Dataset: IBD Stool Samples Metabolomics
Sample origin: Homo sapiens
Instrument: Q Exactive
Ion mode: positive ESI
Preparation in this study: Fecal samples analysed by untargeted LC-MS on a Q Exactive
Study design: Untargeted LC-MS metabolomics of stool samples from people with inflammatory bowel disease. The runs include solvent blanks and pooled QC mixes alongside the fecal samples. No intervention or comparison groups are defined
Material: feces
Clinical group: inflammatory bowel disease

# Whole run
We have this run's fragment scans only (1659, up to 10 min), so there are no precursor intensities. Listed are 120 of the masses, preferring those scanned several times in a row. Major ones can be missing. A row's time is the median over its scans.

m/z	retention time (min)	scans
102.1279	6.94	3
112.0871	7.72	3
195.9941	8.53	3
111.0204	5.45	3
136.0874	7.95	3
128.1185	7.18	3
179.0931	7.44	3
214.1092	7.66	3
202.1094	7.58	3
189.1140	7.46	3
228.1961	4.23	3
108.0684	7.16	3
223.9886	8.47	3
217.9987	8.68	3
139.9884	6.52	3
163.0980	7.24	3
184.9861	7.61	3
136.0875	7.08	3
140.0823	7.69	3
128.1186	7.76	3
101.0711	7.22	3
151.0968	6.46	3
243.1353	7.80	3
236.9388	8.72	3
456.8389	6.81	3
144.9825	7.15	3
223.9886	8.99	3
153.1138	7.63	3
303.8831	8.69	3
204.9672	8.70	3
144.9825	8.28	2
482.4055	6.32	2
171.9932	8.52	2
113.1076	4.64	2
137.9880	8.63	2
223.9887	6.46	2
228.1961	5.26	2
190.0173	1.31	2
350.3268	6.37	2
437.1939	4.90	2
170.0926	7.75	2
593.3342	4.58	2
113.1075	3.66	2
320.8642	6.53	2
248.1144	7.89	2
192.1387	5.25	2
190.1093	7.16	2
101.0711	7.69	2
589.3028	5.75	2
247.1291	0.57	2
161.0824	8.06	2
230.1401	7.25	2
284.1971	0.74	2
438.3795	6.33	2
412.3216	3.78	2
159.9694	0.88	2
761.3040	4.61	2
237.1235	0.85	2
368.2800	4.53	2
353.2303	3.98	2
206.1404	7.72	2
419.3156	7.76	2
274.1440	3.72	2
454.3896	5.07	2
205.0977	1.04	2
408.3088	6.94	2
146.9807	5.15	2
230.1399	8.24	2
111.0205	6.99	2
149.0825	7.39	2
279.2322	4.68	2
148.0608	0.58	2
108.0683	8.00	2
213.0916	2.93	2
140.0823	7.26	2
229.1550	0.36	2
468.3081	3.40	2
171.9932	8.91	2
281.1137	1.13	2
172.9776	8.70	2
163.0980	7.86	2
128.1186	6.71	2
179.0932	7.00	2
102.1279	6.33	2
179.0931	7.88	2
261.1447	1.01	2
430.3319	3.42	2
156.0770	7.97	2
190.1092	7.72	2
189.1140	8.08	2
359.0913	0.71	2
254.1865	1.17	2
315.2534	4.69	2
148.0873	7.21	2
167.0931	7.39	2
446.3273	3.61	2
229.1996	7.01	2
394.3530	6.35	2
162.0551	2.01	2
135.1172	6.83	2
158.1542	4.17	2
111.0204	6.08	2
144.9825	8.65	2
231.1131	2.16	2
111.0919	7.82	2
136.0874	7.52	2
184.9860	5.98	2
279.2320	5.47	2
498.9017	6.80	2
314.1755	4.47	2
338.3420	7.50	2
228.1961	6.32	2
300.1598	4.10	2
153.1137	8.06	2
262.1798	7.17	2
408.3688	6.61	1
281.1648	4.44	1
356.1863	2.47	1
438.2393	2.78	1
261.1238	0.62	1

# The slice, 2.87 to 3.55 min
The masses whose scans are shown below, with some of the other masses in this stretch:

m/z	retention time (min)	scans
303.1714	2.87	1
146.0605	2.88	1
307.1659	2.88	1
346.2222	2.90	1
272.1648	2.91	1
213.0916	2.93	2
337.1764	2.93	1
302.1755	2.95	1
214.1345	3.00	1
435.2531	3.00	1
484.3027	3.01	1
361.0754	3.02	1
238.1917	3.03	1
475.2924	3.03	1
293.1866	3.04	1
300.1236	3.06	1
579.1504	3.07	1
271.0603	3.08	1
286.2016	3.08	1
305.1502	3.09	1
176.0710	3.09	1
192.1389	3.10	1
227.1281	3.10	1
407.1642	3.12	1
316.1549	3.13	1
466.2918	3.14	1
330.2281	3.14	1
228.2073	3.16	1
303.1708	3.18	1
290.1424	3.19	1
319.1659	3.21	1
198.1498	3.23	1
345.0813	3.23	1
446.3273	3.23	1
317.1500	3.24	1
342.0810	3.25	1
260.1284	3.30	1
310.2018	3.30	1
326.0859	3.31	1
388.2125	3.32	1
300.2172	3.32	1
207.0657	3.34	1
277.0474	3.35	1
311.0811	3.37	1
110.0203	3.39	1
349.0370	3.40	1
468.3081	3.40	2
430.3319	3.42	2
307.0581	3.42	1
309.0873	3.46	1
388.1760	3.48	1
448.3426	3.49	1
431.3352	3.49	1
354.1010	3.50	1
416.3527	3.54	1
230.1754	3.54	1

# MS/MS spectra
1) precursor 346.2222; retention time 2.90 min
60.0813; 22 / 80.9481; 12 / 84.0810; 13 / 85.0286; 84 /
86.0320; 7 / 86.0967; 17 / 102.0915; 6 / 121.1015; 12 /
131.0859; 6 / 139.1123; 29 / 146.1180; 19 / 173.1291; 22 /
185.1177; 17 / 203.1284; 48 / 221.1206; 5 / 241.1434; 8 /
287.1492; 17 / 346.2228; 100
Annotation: [M+H]+ of CAR 10:1;O2, C17H31NO6 (rule-based lipid annotation).
Peak formulas, by exact mass:
  60.0813 = C3H10N+
  84.0810 = C5H10N+
  85.0286 = C4H5O2+
  86.0967 = C5H12N+
  102.0915 = C5H12NO+
  121.1015 = C9H13+
  131.0859 = C10H11+
  139.1123 = C9H15O+
  146.1180 = C7H16NO2+
  185.1177 = C10H17O3+ (loss of C7H15NO3)
  203.1284 = C10H19O4+ (loss of C7H13NO2)
  241.1434 = C13H21O4+ (loss of C4H11NO2)
  287.1492 = C14H23O6+ (loss of C3H9N)
  346.2228 = precursor

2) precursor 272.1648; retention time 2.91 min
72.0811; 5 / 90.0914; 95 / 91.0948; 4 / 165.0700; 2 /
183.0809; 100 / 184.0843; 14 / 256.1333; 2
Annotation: Ion C17H22NO2+, likely [M+H]+ of C17H21NO2; structure open. Class: Benzene and substituted derivatives.
Peak formulas, by exact mass:
  72.0811 = C4H10N+
  90.0914 = C4H12NO+ (loss of C13H10O)
  183.0809 = C13H11O+ (loss of C4H11NO)
Structure candidates for C17H21NO2 [M+H]+, most likely first:
  CN(C)CCOC(c1ccccc1)c1ccccc1O (in silico), p=17%
  not listed, p=83%

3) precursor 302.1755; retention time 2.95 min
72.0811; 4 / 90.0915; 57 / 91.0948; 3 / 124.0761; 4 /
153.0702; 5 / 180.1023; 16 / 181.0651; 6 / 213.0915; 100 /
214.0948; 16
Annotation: Ion C18H24NO3+, likely [M+H]+ of C18H23NO3; structure open. Class: Benzene and substituted derivatives.
Peak formulas, by exact mass:
  90.0915 = C4H12NO+
  124.0761 = C7H10NO+ (loss of C11H14O2)
  153.0702 = C12H9+ (loss of C6H15NO3)
  180.1023 = C10H14NO2+ (loss of C8H10O)
  213.0915 = C14H13O2+ (loss of C4H11NO)

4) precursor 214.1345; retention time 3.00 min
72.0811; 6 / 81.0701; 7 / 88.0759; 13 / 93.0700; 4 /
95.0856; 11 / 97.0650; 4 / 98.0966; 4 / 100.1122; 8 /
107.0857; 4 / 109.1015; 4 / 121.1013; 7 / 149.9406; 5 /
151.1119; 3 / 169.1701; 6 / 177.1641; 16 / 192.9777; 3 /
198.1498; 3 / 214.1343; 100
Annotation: Best ion formula, uncertain: C13H16N3+. This spectrum alone may not be enough to confirm it.

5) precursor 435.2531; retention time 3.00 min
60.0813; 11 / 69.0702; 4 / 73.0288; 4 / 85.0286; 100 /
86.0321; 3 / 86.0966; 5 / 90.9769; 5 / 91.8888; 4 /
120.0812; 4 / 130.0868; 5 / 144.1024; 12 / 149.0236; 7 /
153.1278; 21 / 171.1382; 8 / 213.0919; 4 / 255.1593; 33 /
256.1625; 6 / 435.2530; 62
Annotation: Candidate ion formulas, none certain: C20H39N2O6S+, score 0.59. The first would be C20H38N2O6S as [M+H]+. Under C20H39N2O6S+: peaks explained: 255.1593 C14H23O4+, 171.1382 C10H19O2+, 153.1278 C10H17O+, 149.0236 C8H5O3+, 144.1024 C7H14NO2+, 130.0868 C6H12NO2+, 120.0812 C8H10N+, 86.0966 C5H12N+, 85.0286 C4H5O2+, 73.0288 C3H5O2+, 69.0702 C5H9+, 60.0813 C3H10N+.

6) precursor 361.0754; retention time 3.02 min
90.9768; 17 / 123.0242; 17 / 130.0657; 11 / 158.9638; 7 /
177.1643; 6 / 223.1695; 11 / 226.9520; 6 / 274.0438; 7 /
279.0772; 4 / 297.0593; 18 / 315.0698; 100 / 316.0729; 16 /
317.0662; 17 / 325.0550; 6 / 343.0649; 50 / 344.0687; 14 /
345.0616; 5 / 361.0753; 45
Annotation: Best ion formula, uncertain: C18H15ClFN2O3+.
Peak formulas, by exact mass:
  123.0242 = C7H4FO+
  274.0438 = C15H10ClFNO+ (loss of C3H5NO2)
  279.0772 = C16H11N2O3+ (loss of C2H4ClF)
  297.0593 = C17H11ClFN2+ (loss of CH2O2 + H2O)
  315.0698 = C17H13ClFN2O+ (loss of CH2O2)
  325.0550 = C18H11ClFN2O+ (loss of 2 H2O)
  343.0649 = C18H13ClFN2O2+ (loss of H2O)
  361.0753 = precursor

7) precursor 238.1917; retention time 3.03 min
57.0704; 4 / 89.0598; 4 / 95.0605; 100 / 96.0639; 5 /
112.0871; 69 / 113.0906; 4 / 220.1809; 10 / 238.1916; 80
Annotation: Ion C13H24N3O+, likely [M+H]+ of C13H23N3O; structure open. Class: Fatty Acyls.
Peak formulas, by exact mass:
  57.0704 = C4H9+ (loss of C9H15N3O)
  95.0605 = C5H7N2+ (loss of C8H17NO)
  112.0871 = C5H10N3+ (loss of C8H14O)
  220.1809 = C13H22N3+ (loss of H2O)
  238.1916 = precursor

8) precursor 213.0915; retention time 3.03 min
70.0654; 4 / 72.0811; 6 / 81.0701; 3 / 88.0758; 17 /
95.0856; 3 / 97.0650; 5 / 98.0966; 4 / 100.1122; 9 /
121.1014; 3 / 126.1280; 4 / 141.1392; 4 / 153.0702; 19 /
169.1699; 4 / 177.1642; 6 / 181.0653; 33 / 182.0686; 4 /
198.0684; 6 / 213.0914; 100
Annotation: Losses from the precursor: CH4O to 181.0653, C2H4O2 to 153.0702. Low-mass fragments fit 98.0966 C6H12N+, 88.0758 C4H10NO+, 81.0701 C6H9+, 72.0811 C4H10N+, 70.0654 C4H8N+.

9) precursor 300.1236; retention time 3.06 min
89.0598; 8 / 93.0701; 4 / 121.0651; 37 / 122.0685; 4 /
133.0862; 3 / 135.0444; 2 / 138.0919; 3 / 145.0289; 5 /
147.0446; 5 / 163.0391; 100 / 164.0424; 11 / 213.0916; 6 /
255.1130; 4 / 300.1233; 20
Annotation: [M+H]+ of n-trans-caffeoyltyramine (C17H17NO4); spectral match. O=C(C=Cc1ccc(O)c(O)c1)NCCc1ccc(O)cc1. Belongs to Phenylpropanoids and polyketides > Cinnamic acids and derivatives.
Peak formulas, by exact mass:
  93.0701 = C7H9+
  121.0651 = C8H9O+ (piece *CCc1ccc(O)cc1)
  135.0444 = C8H7O2+ (piece *C=Cc1ccc(O)c(O)c1)
  138.0919 = C8H12NO+ (piece *NCCc1ccc(O)cc1)
  145.0289 = C9H5O2+ (loss of C8H13NO2)
  163.0391 = C9H7O3+ caffeoyl acylium
  300.1233 = precursor

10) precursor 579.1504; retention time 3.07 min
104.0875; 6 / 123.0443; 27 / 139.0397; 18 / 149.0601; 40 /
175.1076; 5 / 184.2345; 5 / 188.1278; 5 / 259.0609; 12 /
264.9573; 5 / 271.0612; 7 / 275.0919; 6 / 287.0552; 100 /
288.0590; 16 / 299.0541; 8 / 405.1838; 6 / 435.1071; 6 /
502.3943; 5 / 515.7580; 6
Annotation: Composition C30H27O12+; not identified further.
Peak formulas, by exact mass:
  123.0443 = C7H7O2+
  139.0397 = C7H7O3+
  149.0601 = C9H9O2+
  259.0609 = C14H11O5+
  271.0612 = C15H11O5+
  275.0919 = C15H15O5+
  287.0552 = C15H11O6+
  435.1071 = C24H19O8+ (loss of C6H8O4)

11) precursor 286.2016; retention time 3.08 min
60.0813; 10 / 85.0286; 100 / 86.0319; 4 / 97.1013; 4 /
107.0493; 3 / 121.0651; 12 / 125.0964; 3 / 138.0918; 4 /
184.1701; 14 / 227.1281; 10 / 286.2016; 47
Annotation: Level 3: CAR 8:1 | C15H27NO4 | [M+H]+.
Peak formulas, by exact mass:
  60.0813 = C3H10N+
  85.0286 = C4H5O2+
  97.1013 = C7H13+ (loss of C8H15NO4)
  121.0651 = C8H9O+
  184.1701 = C11H22NO+ (loss of C4H6O3)
  227.1281 = C12H19O4+ (loss of C3H9N)
  286.2016 = precursor

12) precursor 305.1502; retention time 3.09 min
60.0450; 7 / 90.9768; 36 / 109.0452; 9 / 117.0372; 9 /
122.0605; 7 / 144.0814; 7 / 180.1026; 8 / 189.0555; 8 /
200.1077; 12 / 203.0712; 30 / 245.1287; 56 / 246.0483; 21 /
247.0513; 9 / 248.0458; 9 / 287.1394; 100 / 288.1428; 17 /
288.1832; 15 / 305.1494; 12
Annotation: Best ion formula, uncertain: C16H21N2O4+.
Peak formulas, by exact mass:
  60.0450 = C2H6NO+
  122.0605 = C7H8NO+ (loss of C9H13NO3)
  144.0814 = C10H10N+ (loss of C6H11NO4)
  180.1026 = C10H14NO2+ (loss of C6H7NO2)
  189.0555 = C11H9O3+ (loss of C5H12N2O)
  200.1077 = C13H14NO+ (loss of C3H7NO3)
  203.0712 = C12H11O3+ (loss of C4H10N2O)
  245.1287 = C14H17N2O2+ (loss of C2H4O2)
  287.1394 = C16H19N2O3+ (loss of H2O)
  305.1494 = precursor

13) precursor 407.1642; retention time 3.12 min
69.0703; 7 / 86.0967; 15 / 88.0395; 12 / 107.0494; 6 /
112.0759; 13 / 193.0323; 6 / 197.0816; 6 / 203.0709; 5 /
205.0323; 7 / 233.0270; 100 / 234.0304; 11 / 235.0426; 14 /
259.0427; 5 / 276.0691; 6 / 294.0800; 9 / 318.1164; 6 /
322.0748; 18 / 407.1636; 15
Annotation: Ion C20H27N2O5S+, likely [M+H]+ of C20H26N2O5S; structure open. Class: Carboxylic acids and derivatives.
Peak formulas, by exact mass:
  69.0703 = C5H9+
  86.0967 = C5H12N+
  88.0395 = C3H6NO2+
  107.0494 = C7H7O+
  112.0759 = C6H10NO+
  193.0323 = C10H9O2S+
  197.0816 = C10H13O4+
  203.0709 = C12H11O3+
  205.0323 = C11H9O2S+
  233.0270 = C12H9O3S+ (loss of C8H18N2O2)
  235.0426 = C12H11O3S+ (loss of C8H16N2O2)
  259.0427 = C14H11O3S+ (loss of C6H16N2O2)
  276.0691 = C14H14NO3S+ (loss of C6H13NO2)
  294.0800 = C14H16NO4S+ (loss of C6H11NO)
  318.1164 = C17H20NO3S+ (loss of C3H7NO2)
  322.0748 = C15H16NO5S+ (loss of C5H11N)
  407.1636 = precursor

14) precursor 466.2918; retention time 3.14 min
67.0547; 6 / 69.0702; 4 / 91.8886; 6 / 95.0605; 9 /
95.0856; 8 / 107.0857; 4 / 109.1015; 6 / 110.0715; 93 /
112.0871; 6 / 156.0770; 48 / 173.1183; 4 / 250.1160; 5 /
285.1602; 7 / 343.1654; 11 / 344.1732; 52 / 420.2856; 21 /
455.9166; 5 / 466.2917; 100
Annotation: Best ion formula, uncertain: C24H40N3O6+. Another ion of the same compound would help confirm this.
Peak formulas, by exact mass:
  67.0547 = C5H7+
  69.0702 = C5H9+
  95.0605 = C5H7N2+
  95.0856 = C7H11+
  107.0857 = C8H11+
  109.1015 = C8H13+
  110.0715 = C5H8N3+
  112.0871 = C5H10N3+
  156.0770 = C6H10N3O2+
  173.1183 = C9H17O3+
  420.2856 = C23H38N3O4+ (loss of CH2O2)
  466.2917 = precursor

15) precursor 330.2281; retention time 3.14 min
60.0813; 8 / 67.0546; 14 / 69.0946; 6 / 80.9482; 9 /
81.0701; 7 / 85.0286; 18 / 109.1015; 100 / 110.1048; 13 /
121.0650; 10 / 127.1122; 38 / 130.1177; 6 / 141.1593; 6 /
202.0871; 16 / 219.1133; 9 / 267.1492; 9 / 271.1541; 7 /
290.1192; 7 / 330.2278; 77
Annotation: Composition C17H32NO5+; not identified further.
Peak formulas, by exact mass:
  60.0813 = C3H10N+
  67.0546 = C5H7+
  81.0701 = C6H9+
  85.0286 = C4H5O2+
  109.1015 = C8H13+
  121.0650 = C8H9O+
  127.1122 = C8H15O+
  271.1541 = C14H23O5+ (loss of C3H9N)
  330.2278 = precursor

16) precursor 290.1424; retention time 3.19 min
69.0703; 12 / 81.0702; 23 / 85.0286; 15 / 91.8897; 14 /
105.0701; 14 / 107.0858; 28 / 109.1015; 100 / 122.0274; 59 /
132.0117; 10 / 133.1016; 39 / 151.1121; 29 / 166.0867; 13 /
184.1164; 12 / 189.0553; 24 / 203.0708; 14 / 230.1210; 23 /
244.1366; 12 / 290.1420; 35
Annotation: Ion C13H24NO4S+, likely [M+H]+ of C13H23NO4S; structure open.
Peak formulas, by exact mass:
  69.0703 = C5H9+
  81.0702 = C6H9+
  85.0286 = C4H5O2+
  105.0701 = C8H9+
  107.0858 = C8H11+ (loss of C5H13NO4S)
  109.1015 = C8H13+ (loss of C5H11NO4S)
  122.0274 = C3H8NO2S+ (loss of C10H16O2)
  132.0117 = C4H6NO2S+ (loss of C9H18O2)
  133.1016 = C10H13+
  151.1121 = C10H15O+ (loss of C3H9NO3S)
  166.0867 = C9H12NO2+
  184.1164 = C10H18NS+ (loss of C3H6O4)
  230.1210 = C11H20NO2S+ (loss of C2H4O2)
  244.1366 = C12H22NO2S+ (loss of CH2O2)
  290.1420 = precursor

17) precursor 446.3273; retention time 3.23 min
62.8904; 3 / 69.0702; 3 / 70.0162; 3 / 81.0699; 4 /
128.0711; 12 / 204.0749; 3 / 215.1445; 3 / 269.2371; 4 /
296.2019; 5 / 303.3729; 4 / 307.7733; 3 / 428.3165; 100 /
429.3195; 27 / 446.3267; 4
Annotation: Composition C27H44NO4+; not identified further. Class: Steroids and steroid derivatives.
Peak formulas, by exact mass:
  128.0711 = C6H10NO2+
  428.3165 = C27H42NO3+ (loss of H2O)
  446.3267 = precursor

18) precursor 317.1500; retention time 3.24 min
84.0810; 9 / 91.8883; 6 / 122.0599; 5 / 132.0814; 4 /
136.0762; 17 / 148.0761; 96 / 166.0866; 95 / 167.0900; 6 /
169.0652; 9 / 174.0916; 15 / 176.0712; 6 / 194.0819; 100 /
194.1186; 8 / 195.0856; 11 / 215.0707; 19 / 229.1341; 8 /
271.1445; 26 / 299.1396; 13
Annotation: Ion C17H21N2O4+, likely [M+H]+ of C17H20N2O4; structure open.
Peak formulas, by exact mass:
  84.0810 = C5H10N+
  122.0599 = C7H8NO+ (loss of C10H13NO3)
  132.0814 = C9H10N+ (loss of C8H11NO4)
  136.0762 = C8H10NO+ (loss of C9H11NO3)
  148.0761 = C9H10NO+ (loss of C8H11NO3)
  166.0866 = C9H12NO2+ (loss of C8H9NO2)
  169.0652 = C12H9O+ (loss of C5H12N2O3)
  174.0916 = C11H12NO+ (loss of C6H9NO3)
  176.0712 = C10H10NO2+ (loss of C7H11NO2)
  194.0819 = C10H12NO3+ (loss of C7H9NO)
  194.1186 = C11H16NO2+ (loss of C6H5NO2)
  215.0707 = C13H11O3+ (loss of C4H10N2O)
  229.1341 = C14H17N2O+ (loss of C3H4O3)
  271.1445 = C16H19N2O2+ (loss of CH2O2)
  299.1396 = C17H19N2O3+ (loss of H2O)
Structure candidates for C17H20N2O4 [M+H]+, most likely first:
  Cc1c(C=O)[nH]c(Cc2[nH]c(C=O)c(C)c2CCC(=O)O)c1C (in silico), p=13%
  Cc1c(C=O)[nH]c(Cc2[nH]c(C=O)c(CCC(=O)O)c2C)c1C (in silico), p=3%
  not listed, p=84%

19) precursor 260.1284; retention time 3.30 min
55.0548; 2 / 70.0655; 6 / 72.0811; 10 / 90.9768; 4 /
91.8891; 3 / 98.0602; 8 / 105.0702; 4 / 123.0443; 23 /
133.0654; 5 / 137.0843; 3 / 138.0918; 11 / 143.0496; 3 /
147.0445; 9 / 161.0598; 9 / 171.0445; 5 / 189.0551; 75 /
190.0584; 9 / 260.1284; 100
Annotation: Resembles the [M+H]+ spectrum of Piperyline (O=C(C=CC=Cc1ccc2c(c1)OCO2)N1CCCC1, m/z 272.1281); the precursor differs by -C. So [M+H]+ of C15H17NO3. The scaffold is a hypothesis.
Peak formulas, by exact mass:
  98.0602 = C5H8NO+ (loss of C10H10O2)
  105.0702 = C8H9+ (loss of C7H9NO3)
  123.0443 = C7H7O2+ (loss of C8H11NO)
  133.0654 = C9H9O+ (loss of C6H9NO2)
  143.0496 = C10H7O+ (loss of C5H11NO2)
  147.0445 = C9H7O2+ (loss of C6H11NO)
  161.0598 = C10H9O2+ (loss of C5H9NO)
  171.0445 = C11H7O2+ (loss of C4H11NO)
  189.0551 = C11H9O3+ (loss of C4H9N)
  260.1284 = precursor

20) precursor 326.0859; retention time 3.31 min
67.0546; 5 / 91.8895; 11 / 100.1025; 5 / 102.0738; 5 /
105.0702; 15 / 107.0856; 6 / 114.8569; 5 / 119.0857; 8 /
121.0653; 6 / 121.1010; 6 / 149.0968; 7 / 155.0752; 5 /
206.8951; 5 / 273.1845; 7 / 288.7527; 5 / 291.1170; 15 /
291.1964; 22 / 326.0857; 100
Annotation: Low-mass fragments fit 121.1010 C9H13+, 121.0653 C8H9O+, 119.0857 C9H11+, 107.0856 C8H11+, 105.0702 C8H9+, 67.0546 C5H7+.

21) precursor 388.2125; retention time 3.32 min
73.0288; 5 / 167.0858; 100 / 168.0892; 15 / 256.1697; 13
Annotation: Composition C22H30NO5+; not identified further.
Peak formulas, by exact mass:
  73.0288 = C3H5O2+
  167.0858 = C13H11+
  256.1697 = C17H22NO+ (loss of C5H8O4)

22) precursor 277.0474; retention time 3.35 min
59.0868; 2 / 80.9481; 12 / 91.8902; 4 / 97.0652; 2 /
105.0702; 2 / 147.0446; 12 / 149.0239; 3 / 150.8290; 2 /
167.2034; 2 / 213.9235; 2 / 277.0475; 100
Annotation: Composition C15H10NaO4+; not identified further. Another ion of the same compound would help confirm this.

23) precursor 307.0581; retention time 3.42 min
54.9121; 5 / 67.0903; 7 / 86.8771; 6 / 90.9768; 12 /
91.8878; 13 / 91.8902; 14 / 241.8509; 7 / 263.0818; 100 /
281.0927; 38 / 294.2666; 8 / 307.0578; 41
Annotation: Composition C16H12NaO5+; not identified further. Another ion of the same compound would help confirm this. Much of the strong signal is not assigned to this ion.

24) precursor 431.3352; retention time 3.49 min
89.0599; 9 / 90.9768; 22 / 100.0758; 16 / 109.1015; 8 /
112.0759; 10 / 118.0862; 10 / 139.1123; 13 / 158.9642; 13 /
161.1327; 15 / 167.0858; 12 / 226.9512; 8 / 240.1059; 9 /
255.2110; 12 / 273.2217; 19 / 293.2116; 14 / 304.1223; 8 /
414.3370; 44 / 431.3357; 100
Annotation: Best ion formula, uncertain: C27H44NO3+. The selected precursor is its M+1 isotope peak.

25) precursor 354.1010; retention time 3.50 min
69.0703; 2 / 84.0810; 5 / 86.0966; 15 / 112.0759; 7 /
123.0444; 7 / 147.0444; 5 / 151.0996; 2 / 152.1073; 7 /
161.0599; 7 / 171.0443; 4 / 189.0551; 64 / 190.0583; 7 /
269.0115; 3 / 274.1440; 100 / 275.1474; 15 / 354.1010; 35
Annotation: Ion C16H20NO6S+, likely [M+H]+ of C16H19NO6S; structure open.
Peak formulas, by exact mass:
  84.0810 = C5H10N+
  86.0966 = C5H12N+
  112.0759 = C6H10NO+
  123.0444 = C7H7O2+
  147.0444 = C9H7O2+
  152.1073 = C9H14NO+
  161.0599 = C10H9O2+ (loss of C6H11NO4S)
  189.0551 = C11H9O3+ (loss of C5H11NO3S)
  274.1440 = C16H20NO3+ (loss of SO3)
  354.1010 = precursor
Structure candidates for C16H19NO6S [M+H]+, most likely first:
  O=C(C=CC=Cc1ccc(O)c(OS(=O)(=O)O)c1)N1CCCCC1 (in silico), p=8%
  O=C(C=CC=Cc1ccc(OS(=O)(=O)O)c(O)c1)N1CCCCC1 (in silico), p=7%
  not listed, p=85%

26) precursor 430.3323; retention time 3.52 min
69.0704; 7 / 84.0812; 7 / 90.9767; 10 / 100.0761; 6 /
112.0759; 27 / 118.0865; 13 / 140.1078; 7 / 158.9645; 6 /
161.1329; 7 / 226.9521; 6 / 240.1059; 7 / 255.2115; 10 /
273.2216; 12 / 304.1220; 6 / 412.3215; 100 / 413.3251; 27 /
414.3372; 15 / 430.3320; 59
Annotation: Composition C27H44NO3+; not identified further. Class: Steroids and steroid derivatives. Possibly formed in the source.
Peak formulas, by exact mass:
  69.0704 = C5H9+
  84.0812 = C5H10N+
  100.0761 = C5H10NO+
  112.0759 = C6H10NO+
  118.0865 = C5H12NO2+
  140.1078 = C8H14NO+
  161.1329 = C12H17+
  255.2115 = C19H27+ (loss of C8H17NO3)
  273.2216 = C19H29O+ (loss of C8H15NO2)
  412.3215 = C27H42NO2+ (loss of H2O)
  430.3320 = precursor

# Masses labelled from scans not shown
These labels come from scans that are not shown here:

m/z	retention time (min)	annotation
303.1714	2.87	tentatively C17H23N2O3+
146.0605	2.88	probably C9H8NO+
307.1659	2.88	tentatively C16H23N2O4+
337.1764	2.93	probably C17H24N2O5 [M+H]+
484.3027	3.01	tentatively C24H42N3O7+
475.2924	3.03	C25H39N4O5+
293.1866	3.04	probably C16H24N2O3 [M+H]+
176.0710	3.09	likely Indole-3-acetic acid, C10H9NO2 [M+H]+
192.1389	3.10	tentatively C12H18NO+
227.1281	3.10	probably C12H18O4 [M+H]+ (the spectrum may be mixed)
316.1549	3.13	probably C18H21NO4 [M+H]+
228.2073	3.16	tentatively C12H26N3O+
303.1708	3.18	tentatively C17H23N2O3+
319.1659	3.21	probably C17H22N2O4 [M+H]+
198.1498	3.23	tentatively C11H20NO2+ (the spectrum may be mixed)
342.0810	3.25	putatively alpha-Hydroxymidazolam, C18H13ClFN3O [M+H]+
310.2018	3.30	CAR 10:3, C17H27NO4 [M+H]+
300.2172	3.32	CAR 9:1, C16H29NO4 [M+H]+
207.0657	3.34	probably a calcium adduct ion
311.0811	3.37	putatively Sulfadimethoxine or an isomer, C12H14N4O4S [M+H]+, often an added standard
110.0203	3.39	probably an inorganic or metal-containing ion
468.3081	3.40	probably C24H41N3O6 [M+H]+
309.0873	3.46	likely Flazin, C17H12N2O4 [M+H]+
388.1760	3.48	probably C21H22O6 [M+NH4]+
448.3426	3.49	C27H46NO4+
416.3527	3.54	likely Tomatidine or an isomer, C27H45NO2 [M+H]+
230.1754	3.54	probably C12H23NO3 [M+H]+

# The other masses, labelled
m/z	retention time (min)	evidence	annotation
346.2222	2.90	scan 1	CAR 10:1;O2, C17H31NO6 [M+H]+
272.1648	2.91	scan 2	probably C17H21NO2 [M+H]+
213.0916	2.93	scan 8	unknown
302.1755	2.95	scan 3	probably C18H23NO3 [M+H]+
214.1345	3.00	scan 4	tentatively C13H16N3+
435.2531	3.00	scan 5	unknown
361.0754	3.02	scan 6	tentatively C18H15ClFN2O3+
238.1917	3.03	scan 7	probably C13H23N3O [M+H]+
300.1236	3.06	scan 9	putatively n-trans-caffeoyltyramine, C17H17NO4 [M+H]+
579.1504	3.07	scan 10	C30H27O12+
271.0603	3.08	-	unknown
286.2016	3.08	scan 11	CAR 8:1, C15H27NO4 [M+H]+
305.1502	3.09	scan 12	tentatively C16H21N2O4+
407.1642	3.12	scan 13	probably C20H26N2O5S [M+H]+
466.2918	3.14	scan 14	tentatively C24H40N3O6+
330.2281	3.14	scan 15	C17H32NO5+
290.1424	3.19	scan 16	probably C13H23NO4S [M+H]+
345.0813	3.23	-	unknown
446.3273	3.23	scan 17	C27H44NO4+
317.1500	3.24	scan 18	probably C17H20N2O4 [M+H]+
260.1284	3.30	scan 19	probably C15H17NO3 [M+H]+
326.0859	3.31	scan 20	unknown
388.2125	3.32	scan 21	C22H30NO5+
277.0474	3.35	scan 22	probably C15H10NaO4+
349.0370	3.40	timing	probably [M+K]+ of the molecule that gives 311.0811 (putatively Sulfadimethoxine or an isomer), often an added standard
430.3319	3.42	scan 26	C27H44NO3+
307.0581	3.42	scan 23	probably C16H12NaO5+ (the spectrum may be mixed)
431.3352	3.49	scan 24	perhaps an isotope peak of C27H44NO3+
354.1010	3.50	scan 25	probably C16H19NO6S [M+H]+

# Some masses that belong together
- At 3.37 min, 2 masses probably come from one molecule, putatively Sulfadimethoxine or an isomer (C12H14N4O4S), often an added standard: 311.0811 [M+H]+ and 349.0370 [M+K]+.